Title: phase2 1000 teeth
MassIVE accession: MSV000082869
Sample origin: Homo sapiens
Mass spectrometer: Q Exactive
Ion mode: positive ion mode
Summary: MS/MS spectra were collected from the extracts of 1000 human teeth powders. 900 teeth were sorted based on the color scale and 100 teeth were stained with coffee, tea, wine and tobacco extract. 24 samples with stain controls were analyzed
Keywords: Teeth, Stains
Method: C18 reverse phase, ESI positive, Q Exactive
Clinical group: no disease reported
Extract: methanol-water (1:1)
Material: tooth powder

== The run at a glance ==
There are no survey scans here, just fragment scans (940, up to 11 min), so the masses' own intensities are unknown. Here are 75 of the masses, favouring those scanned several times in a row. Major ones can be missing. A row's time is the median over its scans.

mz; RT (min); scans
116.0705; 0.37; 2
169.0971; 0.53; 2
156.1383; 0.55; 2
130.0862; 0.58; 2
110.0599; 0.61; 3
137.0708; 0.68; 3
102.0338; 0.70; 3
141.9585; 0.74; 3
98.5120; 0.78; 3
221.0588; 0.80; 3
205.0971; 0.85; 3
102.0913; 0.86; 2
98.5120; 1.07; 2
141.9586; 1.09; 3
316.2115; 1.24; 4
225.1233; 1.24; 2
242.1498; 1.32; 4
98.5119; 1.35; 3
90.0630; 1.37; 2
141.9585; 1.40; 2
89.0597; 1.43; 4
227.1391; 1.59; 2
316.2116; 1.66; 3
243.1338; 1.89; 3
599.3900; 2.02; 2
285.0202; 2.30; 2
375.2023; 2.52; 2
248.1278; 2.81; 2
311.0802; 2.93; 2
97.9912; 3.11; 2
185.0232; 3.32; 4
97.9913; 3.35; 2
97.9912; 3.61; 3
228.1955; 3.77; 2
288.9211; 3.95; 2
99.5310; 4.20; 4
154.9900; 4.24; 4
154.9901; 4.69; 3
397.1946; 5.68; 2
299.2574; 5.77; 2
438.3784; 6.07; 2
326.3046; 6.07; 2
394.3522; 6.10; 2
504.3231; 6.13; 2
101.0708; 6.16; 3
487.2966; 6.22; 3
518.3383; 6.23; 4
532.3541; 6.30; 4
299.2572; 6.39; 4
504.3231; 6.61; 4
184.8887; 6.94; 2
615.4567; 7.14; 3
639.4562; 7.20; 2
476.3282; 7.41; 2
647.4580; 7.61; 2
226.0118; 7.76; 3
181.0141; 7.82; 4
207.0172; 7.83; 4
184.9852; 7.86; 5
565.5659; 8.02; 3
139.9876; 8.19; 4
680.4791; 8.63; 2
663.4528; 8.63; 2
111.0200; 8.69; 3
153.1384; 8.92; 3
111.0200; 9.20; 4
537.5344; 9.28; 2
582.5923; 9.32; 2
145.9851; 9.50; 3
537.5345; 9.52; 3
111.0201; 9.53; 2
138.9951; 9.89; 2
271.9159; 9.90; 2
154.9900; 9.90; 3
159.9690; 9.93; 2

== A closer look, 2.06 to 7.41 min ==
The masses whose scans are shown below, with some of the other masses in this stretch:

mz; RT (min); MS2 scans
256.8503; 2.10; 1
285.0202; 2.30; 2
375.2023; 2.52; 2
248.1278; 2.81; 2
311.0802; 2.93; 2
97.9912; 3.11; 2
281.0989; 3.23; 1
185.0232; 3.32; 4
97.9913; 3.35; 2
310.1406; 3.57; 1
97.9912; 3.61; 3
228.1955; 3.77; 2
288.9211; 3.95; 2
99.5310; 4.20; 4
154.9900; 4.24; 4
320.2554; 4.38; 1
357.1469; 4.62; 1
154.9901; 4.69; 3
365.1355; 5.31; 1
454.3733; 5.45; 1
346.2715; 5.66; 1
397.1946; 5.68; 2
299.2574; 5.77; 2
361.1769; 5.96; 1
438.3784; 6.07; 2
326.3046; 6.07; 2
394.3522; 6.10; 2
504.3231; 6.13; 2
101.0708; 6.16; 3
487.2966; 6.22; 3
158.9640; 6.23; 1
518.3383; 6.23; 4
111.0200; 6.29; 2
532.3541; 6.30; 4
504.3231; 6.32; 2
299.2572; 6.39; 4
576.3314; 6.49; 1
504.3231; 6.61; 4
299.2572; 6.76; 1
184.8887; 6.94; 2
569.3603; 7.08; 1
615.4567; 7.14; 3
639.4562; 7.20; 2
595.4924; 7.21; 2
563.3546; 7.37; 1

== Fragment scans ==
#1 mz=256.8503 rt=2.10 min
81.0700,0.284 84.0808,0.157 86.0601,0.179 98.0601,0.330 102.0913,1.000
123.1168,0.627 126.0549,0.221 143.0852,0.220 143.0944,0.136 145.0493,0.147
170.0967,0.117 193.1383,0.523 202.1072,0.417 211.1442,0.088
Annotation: No annotation.

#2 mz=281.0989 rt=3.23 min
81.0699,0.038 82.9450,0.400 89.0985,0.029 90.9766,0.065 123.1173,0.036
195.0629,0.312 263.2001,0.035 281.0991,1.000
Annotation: Tentative composition C12H18NaO6+. This scan alone may not settle the call.

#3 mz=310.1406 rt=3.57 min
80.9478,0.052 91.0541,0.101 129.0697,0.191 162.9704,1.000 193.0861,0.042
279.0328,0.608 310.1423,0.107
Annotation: Low-mass fragments fit 129.0697 C10H9+, 91.0541 C7H7+.

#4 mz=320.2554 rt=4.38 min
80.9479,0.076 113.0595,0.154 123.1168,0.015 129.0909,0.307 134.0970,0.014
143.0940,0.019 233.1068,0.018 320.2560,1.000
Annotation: Ion C18H35NNaO2+, likely [M+Na]+ of C18H35NO2; structure open. Another ion of the same compound would help confirm this. (p = 0.83).
Peak assignments: 113.0595 C6H9O2+; 123.1168 C9H15+; 129.0909 C7H13O2+; 134.0970 C9H12N+; 320.2560 C18H35NNaO2+ precursor

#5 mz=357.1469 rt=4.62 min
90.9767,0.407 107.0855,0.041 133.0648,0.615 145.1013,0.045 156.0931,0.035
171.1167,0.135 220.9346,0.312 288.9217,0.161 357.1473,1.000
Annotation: Low-mass fragments fit 171.1167 C13H15+, 145.1013 C11H13+, 107.0855 C8H11+.

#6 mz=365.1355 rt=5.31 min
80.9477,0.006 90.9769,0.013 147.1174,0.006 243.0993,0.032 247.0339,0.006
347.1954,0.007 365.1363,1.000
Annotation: Tentative composition C20H22NaO5+. (p = 0.74).
Peak assignments: 147.1174 C11H15+; 243.0993 C13H16NaO3+; 365.1363 C20H22NaO5+ precursor

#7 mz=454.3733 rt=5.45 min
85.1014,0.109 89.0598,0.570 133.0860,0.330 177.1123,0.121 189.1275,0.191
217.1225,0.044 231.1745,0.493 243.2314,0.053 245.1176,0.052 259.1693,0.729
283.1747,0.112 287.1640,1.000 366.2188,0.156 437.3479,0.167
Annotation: Ion formula C23H52NO7+; adduct and structure open. (p = 0.95). Likely class: Organooxygen compounds. This scan alone may not settle the call.
Peak assignments: 85.1014 C6H13+; 89.0598 C4H9O2+; 133.0860 C6H13O3+; 177.1123 C8H17O4+; 189.1275 C13H17O+; 231.1745 C16H23O+; 243.2314 C15H31O2+; 283.1747 C12H27O7+; 437.3479 C23H49O7+

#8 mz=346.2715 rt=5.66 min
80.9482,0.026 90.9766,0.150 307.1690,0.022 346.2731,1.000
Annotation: Ion formula C20H37NNaO2+; adduct and structure open. Another ion of the same compound would help confirm this.

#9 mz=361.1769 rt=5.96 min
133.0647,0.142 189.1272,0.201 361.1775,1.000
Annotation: Tentative composition C22H26NaO3+. (p = 0.61).
Peak assignments: 133.0647 C9H9O+; 189.1272 C13H17O+; 361.1775 C22H26NaO3+ precursor

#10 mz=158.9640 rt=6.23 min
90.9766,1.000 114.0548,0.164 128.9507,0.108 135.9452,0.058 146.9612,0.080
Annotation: Reads as salt cluster ion. (p = 0.80)

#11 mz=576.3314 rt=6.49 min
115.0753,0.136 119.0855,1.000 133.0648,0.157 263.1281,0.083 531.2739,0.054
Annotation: Formula candidates: C35H46NO6+ 0.73. Under C35H46NO6+: assigned product ions: 531.2739 C33H39O6+, 263.1281 C15H19O4+, 133.0648 C9H9O+, 119.0855 C9H11+, 115.0753 C6H11O2+.

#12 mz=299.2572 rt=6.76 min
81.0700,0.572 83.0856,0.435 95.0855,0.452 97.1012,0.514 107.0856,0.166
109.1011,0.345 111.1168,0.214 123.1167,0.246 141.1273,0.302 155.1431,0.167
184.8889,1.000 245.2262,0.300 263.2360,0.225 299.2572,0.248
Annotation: Ion C18H35O3+, likely [M+H]+ of C18H34O3; structure open. (p = 0.80).
Peak assignments: 81.0700 C6H9+; 83.0856 C6H11+; 95.0855 C7H11+; 97.1012 C7H13+; 107.0856 C8H11+; 109.1011 C8H13+; 111.1168 C8H15+; 123.1167 C9H15+; 141.1273 C9H17O+; 155.1431 C10H19O+; 245.2262 C18H29+; 263.2360 C18H31O+; 299.2572 C18H35O3+ precursor
Possible structures for C18H34O3 [M+H]+ (probability): FA 18:1+1O, CCCCCCCCC1OC1CCCCCCCC(=O)O: 31%; 10-Oxooctadecanoic acid, CCCCCCCCC(=O)CCCCCCCCC(=O)O: 5%; 12-Oxooctadecanoic acid, CCCCCCC(=O)CCCCCCCCCCC(=O)O: 4%; something else: 60%

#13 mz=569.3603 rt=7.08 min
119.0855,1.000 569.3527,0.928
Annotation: Low-mass fragments fit 119.0855 C9H11+. Formula candidates: C31H54O7P+ 0.37.

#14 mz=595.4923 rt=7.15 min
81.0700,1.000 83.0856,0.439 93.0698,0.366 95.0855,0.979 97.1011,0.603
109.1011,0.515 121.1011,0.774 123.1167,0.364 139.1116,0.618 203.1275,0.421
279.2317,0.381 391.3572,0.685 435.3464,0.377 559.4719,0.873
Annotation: Ion C36H67O6+, likely [M+H]+ of C36H66O6; structure open. (p = 0.81). Likely class: Fatty Acyls.
Peak assignments: 81.0700 C6H9+; 83.0856 C6H11+; 93.0698 C7H9+; 95.0855 C7H11+; 97.1011 C7H13+; 109.1011 C8H13+; 121.1011 C9H13+; 123.1167 C9H15+; 139.1116 C9H15O+; 203.1275 C10H19O4+; 279.2317 C18H31O2+; 391.3572 C26H47O2+; 435.3464 C27H47O4+; 559.4719 C36H63O4+

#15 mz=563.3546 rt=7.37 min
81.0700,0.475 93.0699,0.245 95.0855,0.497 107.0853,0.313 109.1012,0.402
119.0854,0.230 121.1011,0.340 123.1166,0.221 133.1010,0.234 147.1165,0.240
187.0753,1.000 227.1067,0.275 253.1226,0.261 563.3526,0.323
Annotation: Formula candidates: C30H52NaO8+ 0.63; C27H51N2O10+ 0.10. Top candidate: [M+Na]+ of C30H52O8. Under C30H52NaO8+: fragment formulas: 253.1226 C17H17O2+, 227.1067 C15H15O2+, 187.0753 C12H11O2+, 147.1165 C11H15+, 133.1010 C10H13+, 123.1166 C9H15+, 121.1011 C9H13+, 119.0854 C9H11+, 109.1012 C8H13+, 107.0853 C8H11+, 95.0855 C7H11+, 93.0699 C7H9+, 81.0700 C6H9+.

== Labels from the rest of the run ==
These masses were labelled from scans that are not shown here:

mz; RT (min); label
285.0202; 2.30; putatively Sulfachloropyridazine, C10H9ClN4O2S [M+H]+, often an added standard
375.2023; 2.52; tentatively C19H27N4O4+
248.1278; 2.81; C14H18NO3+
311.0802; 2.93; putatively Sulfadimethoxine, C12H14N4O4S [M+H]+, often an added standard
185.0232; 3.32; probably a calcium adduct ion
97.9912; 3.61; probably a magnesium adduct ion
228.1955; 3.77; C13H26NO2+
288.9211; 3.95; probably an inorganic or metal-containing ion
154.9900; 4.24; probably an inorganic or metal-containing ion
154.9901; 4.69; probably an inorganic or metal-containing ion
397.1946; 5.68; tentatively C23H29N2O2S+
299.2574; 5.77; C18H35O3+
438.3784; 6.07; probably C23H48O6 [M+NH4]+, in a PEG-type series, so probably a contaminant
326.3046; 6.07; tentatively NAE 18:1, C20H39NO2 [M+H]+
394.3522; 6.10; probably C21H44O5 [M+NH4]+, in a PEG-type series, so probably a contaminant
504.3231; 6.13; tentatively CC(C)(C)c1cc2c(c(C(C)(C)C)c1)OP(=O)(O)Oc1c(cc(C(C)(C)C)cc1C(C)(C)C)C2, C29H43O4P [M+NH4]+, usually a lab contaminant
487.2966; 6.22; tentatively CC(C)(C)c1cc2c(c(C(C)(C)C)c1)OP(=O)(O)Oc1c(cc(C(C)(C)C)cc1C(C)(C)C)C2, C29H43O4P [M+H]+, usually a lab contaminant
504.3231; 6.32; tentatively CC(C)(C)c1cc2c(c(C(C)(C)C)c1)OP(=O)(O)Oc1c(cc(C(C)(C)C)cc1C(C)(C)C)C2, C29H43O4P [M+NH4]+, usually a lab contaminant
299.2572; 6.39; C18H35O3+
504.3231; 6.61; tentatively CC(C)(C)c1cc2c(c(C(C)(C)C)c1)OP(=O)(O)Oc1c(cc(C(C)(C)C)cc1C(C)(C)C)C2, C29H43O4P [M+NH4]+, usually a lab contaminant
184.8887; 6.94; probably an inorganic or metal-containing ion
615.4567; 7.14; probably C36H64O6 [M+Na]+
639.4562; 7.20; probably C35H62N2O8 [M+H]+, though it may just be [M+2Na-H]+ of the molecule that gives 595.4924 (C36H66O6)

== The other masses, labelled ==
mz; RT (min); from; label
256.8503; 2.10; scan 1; unassigned
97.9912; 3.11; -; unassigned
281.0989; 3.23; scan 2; tentatively C12H18NaO6+
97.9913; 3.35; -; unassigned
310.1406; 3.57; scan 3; unassigned
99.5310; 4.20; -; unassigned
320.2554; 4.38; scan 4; probably C18H35NO2 [M+Na]+
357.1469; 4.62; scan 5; unassigned
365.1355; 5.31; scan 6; tentatively C20H22NaO5+
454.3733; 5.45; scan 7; probably C23H52NO7+
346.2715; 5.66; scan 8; probably C20H37NNaO2+
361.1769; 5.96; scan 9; tentatively C22H26NaO3+
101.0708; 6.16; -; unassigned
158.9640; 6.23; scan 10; probably a salt cluster ion
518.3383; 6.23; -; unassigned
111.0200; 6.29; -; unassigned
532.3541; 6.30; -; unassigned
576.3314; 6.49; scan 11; unassigned
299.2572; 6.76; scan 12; probably C18H34O3 [M+H]+
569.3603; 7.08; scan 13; unassigned
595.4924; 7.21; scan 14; probably C36H66O6 [M+H]+
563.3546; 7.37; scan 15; unassigned